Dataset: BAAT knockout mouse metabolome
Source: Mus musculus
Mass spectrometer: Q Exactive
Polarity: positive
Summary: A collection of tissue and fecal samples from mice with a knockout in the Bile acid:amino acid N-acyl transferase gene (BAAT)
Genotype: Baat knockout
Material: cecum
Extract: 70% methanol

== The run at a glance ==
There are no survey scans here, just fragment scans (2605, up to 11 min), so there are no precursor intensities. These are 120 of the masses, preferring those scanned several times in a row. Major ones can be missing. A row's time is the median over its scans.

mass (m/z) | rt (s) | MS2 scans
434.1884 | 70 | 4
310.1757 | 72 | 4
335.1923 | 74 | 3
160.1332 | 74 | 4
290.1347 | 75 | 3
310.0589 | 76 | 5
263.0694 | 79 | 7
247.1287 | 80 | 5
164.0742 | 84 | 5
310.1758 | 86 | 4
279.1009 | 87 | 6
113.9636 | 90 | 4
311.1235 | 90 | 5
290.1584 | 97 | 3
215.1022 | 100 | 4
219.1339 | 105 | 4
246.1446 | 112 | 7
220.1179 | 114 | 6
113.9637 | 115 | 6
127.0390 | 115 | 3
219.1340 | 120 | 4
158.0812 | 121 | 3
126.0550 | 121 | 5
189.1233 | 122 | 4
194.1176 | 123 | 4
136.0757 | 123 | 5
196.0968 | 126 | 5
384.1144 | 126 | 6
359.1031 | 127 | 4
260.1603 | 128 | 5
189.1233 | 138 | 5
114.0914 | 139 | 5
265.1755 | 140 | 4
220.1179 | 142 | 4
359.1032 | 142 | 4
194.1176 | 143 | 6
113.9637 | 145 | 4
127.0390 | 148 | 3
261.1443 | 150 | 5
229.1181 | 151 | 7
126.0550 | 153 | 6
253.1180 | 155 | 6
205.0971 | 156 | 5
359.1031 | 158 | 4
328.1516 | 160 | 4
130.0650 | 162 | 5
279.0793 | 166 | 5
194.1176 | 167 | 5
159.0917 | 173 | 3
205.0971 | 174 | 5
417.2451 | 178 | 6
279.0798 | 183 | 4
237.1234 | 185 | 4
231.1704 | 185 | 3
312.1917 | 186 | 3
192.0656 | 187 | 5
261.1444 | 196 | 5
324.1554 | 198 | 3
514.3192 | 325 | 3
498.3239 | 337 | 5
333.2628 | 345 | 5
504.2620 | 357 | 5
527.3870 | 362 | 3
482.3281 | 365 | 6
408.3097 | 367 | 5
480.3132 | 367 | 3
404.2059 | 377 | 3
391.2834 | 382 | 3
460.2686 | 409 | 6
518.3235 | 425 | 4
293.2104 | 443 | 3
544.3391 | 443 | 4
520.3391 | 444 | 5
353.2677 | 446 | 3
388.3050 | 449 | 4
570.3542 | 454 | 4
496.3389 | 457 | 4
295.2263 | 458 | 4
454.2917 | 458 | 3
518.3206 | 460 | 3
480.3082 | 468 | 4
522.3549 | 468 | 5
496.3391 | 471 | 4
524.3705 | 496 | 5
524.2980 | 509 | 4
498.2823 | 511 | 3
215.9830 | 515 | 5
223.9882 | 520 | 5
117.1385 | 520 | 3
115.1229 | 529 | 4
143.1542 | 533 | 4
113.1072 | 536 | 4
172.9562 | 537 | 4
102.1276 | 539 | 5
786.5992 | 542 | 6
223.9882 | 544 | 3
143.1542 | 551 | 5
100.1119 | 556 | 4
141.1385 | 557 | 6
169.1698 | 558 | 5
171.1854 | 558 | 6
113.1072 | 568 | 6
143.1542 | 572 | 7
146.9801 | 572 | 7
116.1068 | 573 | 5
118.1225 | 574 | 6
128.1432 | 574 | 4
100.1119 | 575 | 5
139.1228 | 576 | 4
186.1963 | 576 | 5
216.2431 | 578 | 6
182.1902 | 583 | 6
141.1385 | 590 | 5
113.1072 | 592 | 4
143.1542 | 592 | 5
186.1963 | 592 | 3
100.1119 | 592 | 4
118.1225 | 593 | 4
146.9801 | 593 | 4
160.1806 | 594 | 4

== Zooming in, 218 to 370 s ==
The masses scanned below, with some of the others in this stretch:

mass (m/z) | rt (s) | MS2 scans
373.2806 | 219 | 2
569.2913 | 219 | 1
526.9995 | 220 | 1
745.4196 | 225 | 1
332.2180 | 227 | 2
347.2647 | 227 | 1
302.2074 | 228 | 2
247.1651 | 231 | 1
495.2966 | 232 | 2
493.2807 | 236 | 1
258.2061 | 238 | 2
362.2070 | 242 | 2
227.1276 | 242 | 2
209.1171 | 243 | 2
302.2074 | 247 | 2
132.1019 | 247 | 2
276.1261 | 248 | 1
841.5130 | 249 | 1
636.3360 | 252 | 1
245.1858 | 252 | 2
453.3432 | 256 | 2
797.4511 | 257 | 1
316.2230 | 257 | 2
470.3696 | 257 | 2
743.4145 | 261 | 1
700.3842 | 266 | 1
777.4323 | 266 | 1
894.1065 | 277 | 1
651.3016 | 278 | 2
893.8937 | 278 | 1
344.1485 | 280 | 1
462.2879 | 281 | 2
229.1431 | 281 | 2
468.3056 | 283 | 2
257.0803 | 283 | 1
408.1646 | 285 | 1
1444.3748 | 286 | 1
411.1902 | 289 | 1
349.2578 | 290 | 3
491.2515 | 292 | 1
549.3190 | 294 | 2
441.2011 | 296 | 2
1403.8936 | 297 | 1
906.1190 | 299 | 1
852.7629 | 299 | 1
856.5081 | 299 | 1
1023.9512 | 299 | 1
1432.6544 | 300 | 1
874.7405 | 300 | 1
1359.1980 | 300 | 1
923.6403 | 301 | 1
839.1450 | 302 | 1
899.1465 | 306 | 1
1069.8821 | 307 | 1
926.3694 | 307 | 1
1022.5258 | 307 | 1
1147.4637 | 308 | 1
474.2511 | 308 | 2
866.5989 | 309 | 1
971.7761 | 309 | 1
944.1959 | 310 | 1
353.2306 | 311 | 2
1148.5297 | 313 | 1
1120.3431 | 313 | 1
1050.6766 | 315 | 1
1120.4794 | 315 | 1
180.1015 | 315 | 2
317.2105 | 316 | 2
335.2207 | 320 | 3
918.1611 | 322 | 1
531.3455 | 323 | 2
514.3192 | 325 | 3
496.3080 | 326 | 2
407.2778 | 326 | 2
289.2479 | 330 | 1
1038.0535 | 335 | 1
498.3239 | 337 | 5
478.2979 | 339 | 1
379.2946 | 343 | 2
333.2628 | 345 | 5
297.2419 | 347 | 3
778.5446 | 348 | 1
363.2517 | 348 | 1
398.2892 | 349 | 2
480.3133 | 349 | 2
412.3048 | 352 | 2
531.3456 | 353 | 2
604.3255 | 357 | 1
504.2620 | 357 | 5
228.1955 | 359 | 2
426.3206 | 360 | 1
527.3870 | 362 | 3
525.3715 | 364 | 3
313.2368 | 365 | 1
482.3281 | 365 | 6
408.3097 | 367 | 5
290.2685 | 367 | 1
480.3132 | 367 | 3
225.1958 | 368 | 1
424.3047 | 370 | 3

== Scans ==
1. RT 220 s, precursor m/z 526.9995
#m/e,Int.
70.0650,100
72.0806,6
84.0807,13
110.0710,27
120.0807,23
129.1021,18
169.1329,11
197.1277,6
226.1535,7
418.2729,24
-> Low-mass fragments fit 129.1021 C6H13N2O+, 120.0807 C8H10N+, 110.0710 C5H8N3+, 84.0807 C5H10N+, 72.0806 C4H10N+, 70.0650 C4H8N+. Commonly read as 120.0807 (phenylalanine immonium), 110.0710 (histidine immonium), 70.0650 (proline immonium), though other structures fit. Formula: undetermined. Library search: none.

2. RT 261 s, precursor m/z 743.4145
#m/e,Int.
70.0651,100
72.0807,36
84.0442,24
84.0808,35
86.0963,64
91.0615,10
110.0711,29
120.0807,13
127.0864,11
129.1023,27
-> Low-mass fragments fit 129.1023 C6H13N2O+, 127.0864 C6H11N2O+, 120.0807 C8H10N+, 110.0711 C5H8N3+, 86.0963 C5H12N+, 84.0808 C5H10N+, 84.0442 C4H6NO+, 72.0807 C4H10N+, 70.0651 C4H8N+. Commonly read as 110.0711 (histidine immonium), 86.0963 (leucine or isoleucine immonium), 84.0808 (lysine or pipecolate immonium), though other structures fit. Formula: undetermined. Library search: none.

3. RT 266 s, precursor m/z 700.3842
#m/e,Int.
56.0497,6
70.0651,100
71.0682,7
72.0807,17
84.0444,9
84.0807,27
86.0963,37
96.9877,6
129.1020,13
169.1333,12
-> Low-mass fragments fit 169.1333 C9H17N2O+, 129.1020 C6H13N2O+, 86.0963 C5H12N+, 84.0807 C5H10N+, 84.0444 C4H6NO+, 72.0807 C4H10N+, 70.0651 C4H8N+, 56.0497 C3H6N+. Commonly read as 86.0963 (leucine or isoleucine immonium), 84.0807 (lysine or pipecolate immonium), 70.0651 (proline immonium), though other structures fit. Formula: undetermined. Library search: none.

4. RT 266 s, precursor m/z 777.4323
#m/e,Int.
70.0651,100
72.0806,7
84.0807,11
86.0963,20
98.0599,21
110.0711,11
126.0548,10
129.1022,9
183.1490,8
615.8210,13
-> Low-mass fragments fit 129.1022 C6H13N2O+, 126.0548 C6H8NO2+, 110.0711 C5H8N3+, 98.0599 C5H8NO+, 86.0963 C5H12N+, 84.0807 C5H10N+, 72.0806 C4H10N+, 70.0651 C4H8N+. Commonly read as 86.0963 (leucine or isoleucine immonium), 70.0651 (proline immonium), though other structures fit. Formula: undetermined. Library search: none.

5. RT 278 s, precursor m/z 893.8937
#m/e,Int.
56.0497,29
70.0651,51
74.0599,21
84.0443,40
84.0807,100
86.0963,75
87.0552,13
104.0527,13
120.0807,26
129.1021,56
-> Low-mass fragments fit 129.1021 C6H13N2O+, 120.0807 C8H10N+, 87.0552 C3H7N2O+, 86.0963 C5H12N+, 84.0807 C5H10N+, 84.0443 C4H6NO+, 74.0599 C3H8NO+, 70.0651 C4H8N+, 56.0497 C3H6N+. Commonly read as 120.0807 (phenylalanine immonium), 86.0963 (leucine or isoleucine immonium), 84.0807 (lysine or pipecolate immonium), though other structures fit. Formula: undetermined. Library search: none.

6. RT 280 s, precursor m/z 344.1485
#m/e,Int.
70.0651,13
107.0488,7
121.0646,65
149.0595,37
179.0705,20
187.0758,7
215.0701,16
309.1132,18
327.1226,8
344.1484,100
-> Composition C19H22NO5+; not identified further.
Peaks: 344.1484: C19H22NO5+ precursor; 327.1226: C19H19O5+; 309.1132: C19H17O4+; 215.0701: C13H11O3+; 187.0758: C12H11O2+; 179.0705: C10H11O3+; 149.0595: C9H9O2+; 121.0646: C8H9O+; 107.0488: C7H7O+

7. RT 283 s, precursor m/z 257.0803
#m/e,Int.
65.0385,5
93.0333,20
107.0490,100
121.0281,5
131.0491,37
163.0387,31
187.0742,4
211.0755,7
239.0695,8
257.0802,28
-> C15H13O4+; most likely C15H12O4 as [M+H]+. No structure assigned.
Candidates for C15H12O4 [M+H]+, with the chance of each: 2-(4-hydroxyphenyl)-2H-chromene-5,7-diol, Oc1ccc(C2C=Cc3c(O)cc(O)cc3O2)cc1 (in silico) (0.06); 3-(4-hydroxyphenyl)-4H-chromene-5,7-diol, Oc1ccc(C2=COc3cc(O)cc(O)c3C2)cc1 (0.04); something else (0.90)
Peaks: 257.0802: C15H13O4+ precursor; 239.0695: C15H11O3+; 211.0755: C14H11O2+; 163.0387: C9H7O3+; 131.0491: C9H7O+; 121.0281: C7H5O2+; 107.0490: C7H7O+; 93.0333: C6H5O+; 65.0385: C5H5+

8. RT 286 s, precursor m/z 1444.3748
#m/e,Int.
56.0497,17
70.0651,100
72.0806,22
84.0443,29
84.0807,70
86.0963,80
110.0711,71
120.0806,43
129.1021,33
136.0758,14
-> Low-mass fragments fit 136.0758 C8H10NO+, 129.1021 C6H13N2O+, 120.0806 C8H10N+, 110.0711 C5H8N3+, 86.0963 C5H12N+, 84.0807 C5H10N+, 84.0443 C4H6NO+, 72.0806 C4H10N+, 70.0651 C4H8N+, 56.0497 C3H6N+. Commonly read as 120.0806 (phenylalanine immonium), 110.0711 (histidine immonium), 86.0963 (leucine or isoleucine immonium), though other structures fit. Formula: undetermined. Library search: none.

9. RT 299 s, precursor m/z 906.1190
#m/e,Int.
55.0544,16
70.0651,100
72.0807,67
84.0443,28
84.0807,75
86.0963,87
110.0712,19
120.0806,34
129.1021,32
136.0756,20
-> Low-mass fragments fit 136.0756 C8H10NO+, 129.1021 C6H13N2O+, 120.0806 C8H10N+, 110.0712 C5H8N3+, 86.0963 C5H12N+, 84.0807 C5H10N+, 84.0443 C4H6NO+, 72.0807 C4H10N+, 70.0651 C4H8N+, 55.0544 C4H7+. Commonly read as 136.0756 (tyrosine immonium), 120.0806 (phenylalanine immonium), 110.0712 (histidine immonium), though other structures fit. Formula: undetermined. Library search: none.

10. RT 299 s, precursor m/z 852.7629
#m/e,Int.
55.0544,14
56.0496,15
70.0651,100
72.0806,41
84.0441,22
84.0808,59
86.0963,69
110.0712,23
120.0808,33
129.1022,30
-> Low-mass fragments fit 129.1022 C6H13N2O+, 120.0808 C8H10N+, 110.0712 C5H8N3+, 86.0963 C5H12N+, 84.0808 C5H10N+, 84.0441 C4H6NO+, 72.0806 C4H10N+, 70.0651 C4H8N+, 56.0496 C3H6N+, 55.0544 C4H7+. Commonly read as 120.0808 (phenylalanine immonium), 110.0712 (histidine immonium), 86.0963 (leucine or isoleucine immonium), though other structures fit. Formula: undetermined. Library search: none.

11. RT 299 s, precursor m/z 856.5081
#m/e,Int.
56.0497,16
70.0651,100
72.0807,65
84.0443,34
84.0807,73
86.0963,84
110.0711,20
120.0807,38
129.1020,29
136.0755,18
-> Low-mass fragments fit 136.0755 C8H10NO+, 129.1020 C6H13N2O+, 120.0807 C8H10N+, 110.0711 C5H8N3+, 86.0963 C5H12N+, 84.0807 C5H10N+, 84.0443 C4H6NO+, 72.0807 C4H10N+, 70.0651 C4H8N+, 56.0497 C3H6N+. Commonly read as 136.0755 (tyrosine immonium), 120.0807 (phenylalanine immonium), 110.0711 (histidine immonium), though other structures fit. Formula: undetermined. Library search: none.

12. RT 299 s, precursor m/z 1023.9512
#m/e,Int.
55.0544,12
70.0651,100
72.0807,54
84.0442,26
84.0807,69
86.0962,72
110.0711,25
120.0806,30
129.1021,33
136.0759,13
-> Low-mass fragments fit 136.0759 C8H10NO+, 129.1021 C6H13N2O+, 120.0806 C8H10N+, 110.0711 C5H8N3+, 86.0962 C5H12N+, 84.0807 C5H10N+, 84.0442 C4H6NO+, 72.0807 C4H10N+, 70.0651 C4H8N+, 55.0544 C4H7+. Commonly read as 120.0806 (phenylalanine immonium), 110.0711 (histidine immonium), 86.0962 (leucine or isoleucine immonium), though other structures fit. Formula: undetermined. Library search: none.

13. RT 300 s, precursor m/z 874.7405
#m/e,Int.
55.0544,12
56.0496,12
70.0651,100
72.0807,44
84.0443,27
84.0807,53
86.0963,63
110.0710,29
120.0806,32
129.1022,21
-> Low-mass fragments fit 129.1022 C6H13N2O+, 120.0806 C8H10N+, 110.0710 C5H8N3+, 86.0963 C5H12N+, 84.0807 C5H10N+, 84.0443 C4H6NO+, 72.0807 C4H10N+, 70.0651 C4H8N+, 56.0496 C3H6N+, 55.0544 C4H7+. Commonly read as 120.0806 (phenylalanine immonium), 110.0710 (histidine immonium), 86.0963 (leucine or isoleucine immonium), though other structures fit. Formula: undetermined. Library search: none.

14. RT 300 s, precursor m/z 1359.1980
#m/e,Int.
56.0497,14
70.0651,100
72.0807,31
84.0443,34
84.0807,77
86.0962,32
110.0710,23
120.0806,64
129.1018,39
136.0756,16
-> Low-mass fragments fit 136.0756 C8H10NO+, 120.0806 C8H10N+, 110.0710 C5H8N3+, 86.0962 C5H12N+, 84.0807 C5H10N+, 84.0443 C4H6NO+, 72.0807 C4H10N+, 70.0651 C4H8N+, 56.0497 C3H6N+. Commonly read as 136.0756 (tyrosine immonium), 120.0806 (phenylalanine immonium), 110.0710 (histidine immonium), though other structures fit. Formula: undetermined. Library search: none.

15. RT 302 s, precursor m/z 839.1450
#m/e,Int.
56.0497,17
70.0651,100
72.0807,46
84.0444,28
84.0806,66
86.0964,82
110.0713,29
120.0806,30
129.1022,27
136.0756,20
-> Low-mass fragments fit 136.0756 C8H10NO+, 129.1022 C6H13N2O+, 120.0806 C8H10N+, 110.0713 C5H8N3+, 86.0964 C5H12N+, 84.0806 C5H10N+, 84.0444 C4H6NO+, 72.0807 C4H10N+, 70.0651 C4H8N+, 56.0497 C3H6N+. Commonly read as 136.0756 (tyrosine immonium), 120.0806 (phenylalanine immonium), 110.0713 (histidine immonium), though other structures fit. Formula: undetermined. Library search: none.

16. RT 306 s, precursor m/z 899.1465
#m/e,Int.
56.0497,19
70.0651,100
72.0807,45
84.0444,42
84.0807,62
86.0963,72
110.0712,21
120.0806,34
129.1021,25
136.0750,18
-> Low-mass fragments fit 129.1021 C6H13N2O+, 120.0806 C8H10N+, 110.0712 C5H8N3+, 86.0963 C5H12N+, 84.0807 C5H10N+, 84.0444 C4H6NO+, 72.0807 C4H10N+, 70.0651 C4H8N+, 56.0497 C3H6N+. Commonly read as 120.0806 (phenylalanine immonium), 110.0712 (histidine immonium), 86.0963 (leucine or isoleucine immonium), though other structures fit. Formula: undetermined. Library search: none.

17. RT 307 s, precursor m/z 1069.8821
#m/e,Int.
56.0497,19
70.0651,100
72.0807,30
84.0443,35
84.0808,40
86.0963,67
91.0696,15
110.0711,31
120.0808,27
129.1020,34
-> Low-mass fragments fit 129.1020 C6H13N2O+, 120.0808 C8H10N+, 110.0711 C5H8N3+, 86.0963 C5H12N+, 84.0808 C5H10N+, 84.0443 C4H6NO+, 72.0807 C4H10N+, 70.0651 C4H8N+, 56.0497 C3H6N+. Commonly read as 120.0808 (phenylalanine immonium), 110.0711 (histidine immonium), 86.0963 (leucine or isoleucine immonium), though other structures fit. Formula: undetermined. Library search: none.

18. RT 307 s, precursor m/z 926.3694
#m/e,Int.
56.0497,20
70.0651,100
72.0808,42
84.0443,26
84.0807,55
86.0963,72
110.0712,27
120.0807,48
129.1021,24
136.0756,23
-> Low-mass fragments fit 136.0756 C8H10NO+, 129.1021 C6H13N2O+, 120.0807 C8H10N+, 110.0712 C5H8N3+, 86.0963 C5H12N+, 84.0807 C5H10N+, 84.0443 C4H6NO+, 72.0808 C4H10N+, 70.0651 C4H8N+, 56.0497 C3H6N+. Commonly read as 136.0756 (tyrosine immonium), 120.0807 (phenylalanine immonium), 110.0712 (histidine immonium), though other structures fit. Formula: undetermined. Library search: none.

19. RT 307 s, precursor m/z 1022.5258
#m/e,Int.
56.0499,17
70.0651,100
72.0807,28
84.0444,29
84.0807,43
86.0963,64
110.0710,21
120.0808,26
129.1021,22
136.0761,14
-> Low-mass fragments fit 136.0761 C8H10NO+, 129.1021 C6H13N2O+, 120.0808 C8H10N+, 110.0710 C5H8N3+, 86.0963 C5H12N+, 84.0807 C5H10N+, 84.0444 C4H6NO+, 72.0807 C4H10N+, 70.0651 C4H8N+, 56.0499 C3H6N+. Commonly read as 120.0808 (phenylalanine immonium), 110.0710 (histidine immonium), 86.0963 (leucine or isoleucine immonium), though other structures fit. Formula: undetermined. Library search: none.

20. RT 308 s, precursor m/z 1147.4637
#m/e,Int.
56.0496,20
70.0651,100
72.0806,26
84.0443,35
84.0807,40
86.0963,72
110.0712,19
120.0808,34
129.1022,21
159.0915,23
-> Low-mass fragments fit 159.0915 C10H11N2+, 129.1022 C6H13N2O+, 120.0808 C8H10N+, 110.0712 C5H8N3+, 86.0963 C5H12N+, 84.0807 C5H10N+, 84.0443 C4H6NO+, 72.0806 C4H10N+, 70.0651 C4H8N+, 56.0496 C3H6N+. Commonly read as 159.0915 (tryptophan immonium), 120.0808 (phenylalanine immonium), 110.0712 (histidine immonium), though other structures fit. Formula: undetermined. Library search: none.

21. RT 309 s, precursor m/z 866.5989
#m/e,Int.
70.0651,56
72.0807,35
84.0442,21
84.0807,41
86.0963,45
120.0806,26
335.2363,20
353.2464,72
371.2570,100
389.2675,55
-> Composition C48H84NO12+; not identified further. Another ion of the same compound would help confirm this.
Peaks: 389.2675: C24H37O4+; 371.2570: C24H35O3+; 353.2464: C24H33O2+; 335.2363: C24H31O+; 120.0806: C8H10N+; 86.0963: C5H12N+; 84.0807: C5H10N+; 84.0442: C4H6NO+; 72.0807: C4H10N+; 70.0651: C4H8N+

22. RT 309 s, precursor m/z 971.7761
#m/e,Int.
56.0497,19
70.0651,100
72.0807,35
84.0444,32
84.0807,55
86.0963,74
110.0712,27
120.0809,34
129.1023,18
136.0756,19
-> Low-mass fragments fit 136.0756 C8H10NO+, 129.1023 C6H13N2O+, 120.0809 C8H10N+, 110.0712 C5H8N3+, 86.0963 C5H12N+, 84.0807 C5H10N+, 84.0444 C4H6NO+, 72.0807 C4H10N+, 70.0651 C4H8N+, 56.0497 C3H6N+. Commonly read as 136.0756 (tyrosine immonium), 120.0809 (phenylalanine immonium), 110.0712 (histidine immonium), though other structures fit. Formula: undetermined. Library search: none.

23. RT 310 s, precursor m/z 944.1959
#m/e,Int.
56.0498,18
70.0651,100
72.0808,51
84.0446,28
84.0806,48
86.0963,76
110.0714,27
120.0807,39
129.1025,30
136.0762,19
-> Low-mass fragments fit 136.0762 C8H10NO+, 129.1025 C6H13N2O+, 120.0807 C8H10N+, 86.0963 C5H12N+, 84.0806 C5H10N+, 84.0446 C4H6NO+, 72.0808 C4H10N+, 70.0651 C4H8N+, 56.0498 C3H6N+. Commonly read as 136.0762 (tyrosine immonium), 120.0807 (phenylalanine immonium), 86.0963 (leucine or isoleucine immonium), though other structures fit. Formula: undetermined. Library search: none.

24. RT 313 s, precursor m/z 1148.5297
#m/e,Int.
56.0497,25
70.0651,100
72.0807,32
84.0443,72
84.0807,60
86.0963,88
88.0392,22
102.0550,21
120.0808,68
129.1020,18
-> Low-mass fragments fit 129.1020 C6H13N2O+, 120.0808 C8H10N+, 102.0550 C4H8NO2+, 88.0392 C3H6NO2+, 86.0963 C5H12N+, 84.0807 C5H10N+, 84.0443 C4H6NO+, 72.0807 C4H10N+, 70.0651 C4H8N+, 56.0497 C3H6N+. Commonly read as 120.0808 (phenylalanine immonium), 86.0963 (leucine or isoleucine immonium), 84.0807 (lysine or pipecolate immonium), though other structures fit. Formula: undetermined. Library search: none.

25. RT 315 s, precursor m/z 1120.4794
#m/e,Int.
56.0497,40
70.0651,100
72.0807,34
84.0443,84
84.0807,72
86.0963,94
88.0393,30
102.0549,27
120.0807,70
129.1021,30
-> Low-mass fragments fit 129.1021 C6H13N2O+, 120.0807 C8H10N+, 102.0549 C4H8NO2+, 88.0393 C3H6NO2+, 86.0963 C5H12N+, 84.0807 C5H10N+, 84.0443 C4H6NO+, 72.0807 C4H10N+, 70.0651 C4H8N+, 56.0497 C3H6N+. Commonly read as 120.0807 (phenylalanine immonium), 86.0963 (leucine or isoleucine immonium), 84.0807 (lysine or pipecolate immonium), though other structures fit. Formula: undetermined. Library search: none.

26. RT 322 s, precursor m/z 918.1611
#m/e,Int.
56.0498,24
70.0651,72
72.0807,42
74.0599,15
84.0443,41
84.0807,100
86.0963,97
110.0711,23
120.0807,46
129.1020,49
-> Low-mass fragments fit 129.1020 C6H13N2O+, 120.0807 C8H10N+, 110.0711 C5H8N3+, 86.0963 C5H12N+, 84.0807 C5H10N+, 84.0443 C4H6NO+, 74.0599 C3H8NO+, 72.0807 C4H10N+, 70.0651 C4H8N+, 56.0498 C3H6N+. Commonly read as 120.0807 (phenylalanine immonium), 110.0711 (histidine immonium), 86.0963 (leucine or isoleucine immonium), though other structures fit. Formula: undetermined. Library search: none.

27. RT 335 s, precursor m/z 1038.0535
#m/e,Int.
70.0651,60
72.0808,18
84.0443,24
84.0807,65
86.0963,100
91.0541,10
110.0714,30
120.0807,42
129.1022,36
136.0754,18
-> Low-mass fragments fit 136.0754 C8H10NO+, 129.1022 C6H13N2O+, 120.0807 C8H10N+, 91.0541 C7H7+, 86.0963 C5H12N+, 84.0807 C5H10N+, 84.0443 C4H6NO+, 72.0808 C4H10N+, 70.0651 C4H8N+. Commonly read as 136.0754 (tyrosine immonium), 120.0807 (phenylalanine immonium), 86.0963 (leucine or isoleucine immonium), though other structures fit. Formula: undetermined. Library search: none.

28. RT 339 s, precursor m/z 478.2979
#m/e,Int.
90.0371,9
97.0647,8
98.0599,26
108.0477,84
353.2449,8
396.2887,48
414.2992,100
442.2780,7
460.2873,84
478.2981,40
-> Ion formula probably C27H44NO4S+. Likely class: Steroids and steroid derivatives.
Peaks: 478.2981: C27H44NO4S+ precursor; 460.2873: C27H42NO3S+; 442.2780: C27H40NO2S+; 414.2992: C26H40NO3+; 396.2887: C26H38NO2+; 108.0477: C3H10NOS+; 98.0599: C5H8NO+; 97.0647: C6H9O+; 90.0371: C3H8NS+

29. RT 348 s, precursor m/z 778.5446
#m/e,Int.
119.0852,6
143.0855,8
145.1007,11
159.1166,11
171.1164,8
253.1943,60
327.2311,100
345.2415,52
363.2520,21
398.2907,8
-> C44H76NO10+; most likely C22H36O5 as [2M+NH4]+. No structure assigned. Likely class: Steroids and steroid derivatives. Another ion of the same compound would help confirm this.
Peaks: 398.2907: C22H40NO5+; 363.2520: C22H35O4+; 345.2415: C22H33O3+; 327.2311: C22H31O2+; 253.1943: C19H25+; 171.1164: C13H15+; 159.1166: C12H15+; 145.1007: C11H13+; 143.0855: C11H11+; 119.0852: C9H11+

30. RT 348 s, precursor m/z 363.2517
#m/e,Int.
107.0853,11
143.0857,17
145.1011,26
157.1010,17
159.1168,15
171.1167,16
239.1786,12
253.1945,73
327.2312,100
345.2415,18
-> Elutes with scan 29, and together they fit one molecule, C22H36O5, as [2M+NH4]+ there and [M+H-H2O]+ here. The ion is then C22H35O4+.
Peaks: 345.2415: C22H33O3+; 327.2312: C22H31O2+; 253.1945: C19H25+; 171.1167: C13H15+; 159.1168: C12H15+; 157.1010: C12H13+; 145.1011: C11H13+; 143.0857: C11H11+; 107.0853: C8H11+

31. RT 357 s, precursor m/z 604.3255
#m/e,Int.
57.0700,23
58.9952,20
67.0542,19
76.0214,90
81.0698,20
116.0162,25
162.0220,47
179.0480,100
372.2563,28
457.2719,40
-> C28H50N3O9S+; most likely C28H49N3O9S as [M+H]+. No structure assigned. Likely class: Carboxylic acids and derivatives.
Peaks: 457.2719: C23H41N2O5S+; 372.2563: C20H38NO3S+; 162.0220: C5H8NO3S+; 116.0162: C4H6NOS+; 81.0698: C6H9+; 76.0214: C2H6NS+; 67.0542: C5H7+; 58.9952: C2H3S+; 57.0700: C4H9+

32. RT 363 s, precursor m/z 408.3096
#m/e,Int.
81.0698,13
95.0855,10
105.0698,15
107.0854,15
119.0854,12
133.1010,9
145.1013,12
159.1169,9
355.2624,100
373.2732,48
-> Composition C24H42NO4+; not identified further. Likely class: Steroids and steroid derivatives.
Candidates for C24H38O4 [M+NH4]+, with the chance of each: Apocholic acid, CC(CCC(=O)O)C1CCC2=C3CCC4CC(O)CCC4(C)C3CC(O)C21C (0.37); 7alpha-hydroxy-3-oxo-5beta-cholan-24-oate, CC(CCC(=O)O)C1CCC2C3C(O)CC4CC(=O)CCC4(C)C3CCC12C (0.07); something else (0.56)
Peaks: 373.2732: C24H37O3+; 355.2624: C24H35O2+; 159.1169: C12H15+; 145.1013: C11H13+; 133.1010: C10H13+; 119.0854: C9H11+; 107.0854: C8H11+; 105.0698: C8H9+; 95.0855: C7H11+; 81.0698: C6H9+

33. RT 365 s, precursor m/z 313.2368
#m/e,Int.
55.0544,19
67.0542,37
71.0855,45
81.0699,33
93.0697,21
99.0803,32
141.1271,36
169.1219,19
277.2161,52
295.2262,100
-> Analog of FA 18:2;O; mass difference +15.9949, +O. Ion C18H33O4+, neutral C18H32O4. The link is tentative.
Peaks: 295.2262: C18H31O3+; 277.2161: C18H29O2+; 169.1219: C10H17O2+; 99.0803: C6H11O+; 93.0697: C7H9+; 81.0699: C6H9+; 71.0855: C5H11+; 67.0542: C5H7+; 55.0544: C4H7+

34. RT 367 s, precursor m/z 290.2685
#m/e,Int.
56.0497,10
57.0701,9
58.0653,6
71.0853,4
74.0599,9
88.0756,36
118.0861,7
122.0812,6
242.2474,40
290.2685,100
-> Composition C16H36NO3+; not identified further. Likely class: Organonitrogen compounds.
Peaks: 290.2685: C16H36NO3+ precursor; 242.2474: C15H32NO+; 122.0812: C4H12NO3+; 118.0861: C5H12NO2+; 88.0756: C4H10NO+; 74.0599: C3H8NO+; 71.0853: C5H11+; 58.0653: C3H8N+; 57.0701: C4H9+; 56.0497: C3H6N+

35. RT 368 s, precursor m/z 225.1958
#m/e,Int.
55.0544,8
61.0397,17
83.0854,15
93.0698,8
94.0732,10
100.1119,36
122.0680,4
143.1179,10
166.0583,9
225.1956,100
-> C13H24N2O, seen as [M+H]+; assigned to Dicyclohexylurea, O=C(NC1CCCCC1)NC1CCCCC1. Likely class: Organic carbonic acids and derivatives.
Candidates for C13H24N2O [M+H]+, with the chance of each: Dicyclohexylurea, O=C(NC1CCCCC1)NC1CCCCC1 (0.96); something else (0.04)
Peaks: 225.1956: C13H25N2O+ precursor; 143.1179: C7H15N2O+ (*NC(=O)NC1CCCCC1); 100.1119: C6H14N+ (*NC1CCCCC1); 93.0698: C7H9+; 83.0854: C6H11+ (*C1CCCCC1); 55.0544: C4H7+

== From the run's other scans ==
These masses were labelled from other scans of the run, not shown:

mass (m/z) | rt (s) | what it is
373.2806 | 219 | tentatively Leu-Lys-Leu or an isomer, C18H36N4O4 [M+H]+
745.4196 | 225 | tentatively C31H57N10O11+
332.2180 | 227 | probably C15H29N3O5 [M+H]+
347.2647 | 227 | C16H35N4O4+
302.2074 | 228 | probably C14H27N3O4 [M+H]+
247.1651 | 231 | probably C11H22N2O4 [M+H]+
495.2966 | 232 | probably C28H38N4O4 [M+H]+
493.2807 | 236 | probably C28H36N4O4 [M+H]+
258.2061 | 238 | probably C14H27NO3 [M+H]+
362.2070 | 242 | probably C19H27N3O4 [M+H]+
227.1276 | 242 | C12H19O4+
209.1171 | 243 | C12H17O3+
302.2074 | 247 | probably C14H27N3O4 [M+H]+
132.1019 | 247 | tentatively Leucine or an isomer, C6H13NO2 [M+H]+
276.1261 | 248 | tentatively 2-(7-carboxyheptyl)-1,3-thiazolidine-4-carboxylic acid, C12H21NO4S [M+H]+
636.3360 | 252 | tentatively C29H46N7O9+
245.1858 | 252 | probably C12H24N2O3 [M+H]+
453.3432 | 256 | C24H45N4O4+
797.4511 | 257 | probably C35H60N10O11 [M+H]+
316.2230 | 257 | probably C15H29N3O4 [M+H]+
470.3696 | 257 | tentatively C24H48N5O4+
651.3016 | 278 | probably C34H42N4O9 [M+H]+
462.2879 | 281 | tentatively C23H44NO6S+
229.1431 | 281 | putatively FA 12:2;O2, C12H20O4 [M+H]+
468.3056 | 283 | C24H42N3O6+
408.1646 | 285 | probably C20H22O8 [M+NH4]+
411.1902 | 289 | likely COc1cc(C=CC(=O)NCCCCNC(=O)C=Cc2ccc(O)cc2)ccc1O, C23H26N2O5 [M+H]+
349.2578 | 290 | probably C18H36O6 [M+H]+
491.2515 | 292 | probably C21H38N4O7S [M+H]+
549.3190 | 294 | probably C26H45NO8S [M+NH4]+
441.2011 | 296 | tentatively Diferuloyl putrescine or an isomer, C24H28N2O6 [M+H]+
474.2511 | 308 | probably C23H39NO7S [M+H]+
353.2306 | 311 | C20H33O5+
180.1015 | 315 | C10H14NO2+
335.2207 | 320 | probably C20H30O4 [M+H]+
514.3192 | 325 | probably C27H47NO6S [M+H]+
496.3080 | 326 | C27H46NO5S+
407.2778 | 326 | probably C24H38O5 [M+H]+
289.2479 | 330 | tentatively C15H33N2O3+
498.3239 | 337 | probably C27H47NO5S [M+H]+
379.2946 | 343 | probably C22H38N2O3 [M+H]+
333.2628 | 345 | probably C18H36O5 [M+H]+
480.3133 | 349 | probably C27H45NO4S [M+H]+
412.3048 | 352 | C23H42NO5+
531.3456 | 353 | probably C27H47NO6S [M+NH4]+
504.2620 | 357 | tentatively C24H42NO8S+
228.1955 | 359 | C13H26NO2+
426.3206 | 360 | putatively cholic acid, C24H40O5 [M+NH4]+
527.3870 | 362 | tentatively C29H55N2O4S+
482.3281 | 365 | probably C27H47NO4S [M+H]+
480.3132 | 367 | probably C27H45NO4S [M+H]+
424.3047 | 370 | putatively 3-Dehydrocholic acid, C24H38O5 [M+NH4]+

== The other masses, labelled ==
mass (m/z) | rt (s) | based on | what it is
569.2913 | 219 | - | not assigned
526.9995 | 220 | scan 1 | not assigned
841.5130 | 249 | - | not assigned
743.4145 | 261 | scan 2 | not assigned
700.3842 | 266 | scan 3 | not assigned
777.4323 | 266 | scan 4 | not assigned
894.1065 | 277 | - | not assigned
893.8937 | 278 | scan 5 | not assigned
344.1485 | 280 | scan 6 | C19H22NO5+
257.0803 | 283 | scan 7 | probably C15H12O4 [M+H]+
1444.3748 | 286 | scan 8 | not assigned
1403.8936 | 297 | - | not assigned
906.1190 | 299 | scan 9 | not assigned
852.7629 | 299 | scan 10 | not assigned
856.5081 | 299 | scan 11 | not assigned
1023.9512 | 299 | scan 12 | not assigned
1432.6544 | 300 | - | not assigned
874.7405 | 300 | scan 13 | not assigned
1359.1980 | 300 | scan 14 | not assigned
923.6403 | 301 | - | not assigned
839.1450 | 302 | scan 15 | not assigned
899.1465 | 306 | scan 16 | not assigned
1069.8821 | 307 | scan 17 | not assigned
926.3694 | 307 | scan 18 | not assigned
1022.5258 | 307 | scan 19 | not assigned
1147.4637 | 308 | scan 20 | not assigned
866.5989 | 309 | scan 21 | probably C48H84NO12+
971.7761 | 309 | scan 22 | not assigned
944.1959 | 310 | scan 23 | not assigned
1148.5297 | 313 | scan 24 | not assigned
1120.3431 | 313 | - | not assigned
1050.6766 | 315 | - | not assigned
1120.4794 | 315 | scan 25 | not assigned
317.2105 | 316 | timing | probably [M+H-H2O]+ of the molecule that gives 335.2207 (C20H30O4)
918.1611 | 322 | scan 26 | not assigned
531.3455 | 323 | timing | probably [M+NH4]+ of the molecule that gives 514.3192 (C27H47NO6S)
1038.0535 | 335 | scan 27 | not assigned
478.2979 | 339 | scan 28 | tentatively C27H44NO4S+
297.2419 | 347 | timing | probably [M+H-2H2O]+ of the molecule that gives 333.2628 (C18H36O5)
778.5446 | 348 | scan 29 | probably C22H36O5 [2M+NH4]+
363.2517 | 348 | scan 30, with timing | probably [M+H-H2O]+ of the molecule that gives 778.5446 (C22H36O5)
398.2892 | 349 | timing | probably [M+NH4]+ of the molecule that gives 778.5446 (C22H36O5)
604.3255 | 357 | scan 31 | probably C28H49N3O9S [M+H]+
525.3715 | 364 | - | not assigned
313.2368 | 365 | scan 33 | C18H33O4+
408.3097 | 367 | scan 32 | C24H42NO4+
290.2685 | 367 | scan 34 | C16H36NO3+
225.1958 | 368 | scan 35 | Dicyclohexylurea, C13H24N2O [M+H]+, usually a lab contaminant

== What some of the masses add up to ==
- At 320 s, 2 masses probably come from one molecule, C20H30O4: 335.2207 [M+H]+ and 317.2105 [M+H-H2O]+.
- At 325 s, 2 masses probably come from one molecule, C27H47NO6S: 514.3192 [M+H]+ and 531.3455 [M+NH4]+.
- At 345 s, 2 masses probably come from one molecule, C18H36O5: 333.2628 [M+H]+ and 297.2419 [M+H-2H2O]+.
- At 348 s, 3 masses probably come from one molecule, C22H36O5: 778.5446 [2M+NH4]+, 398.2892 [M+NH4]+ and 363.2517 [M+H-H2O]+.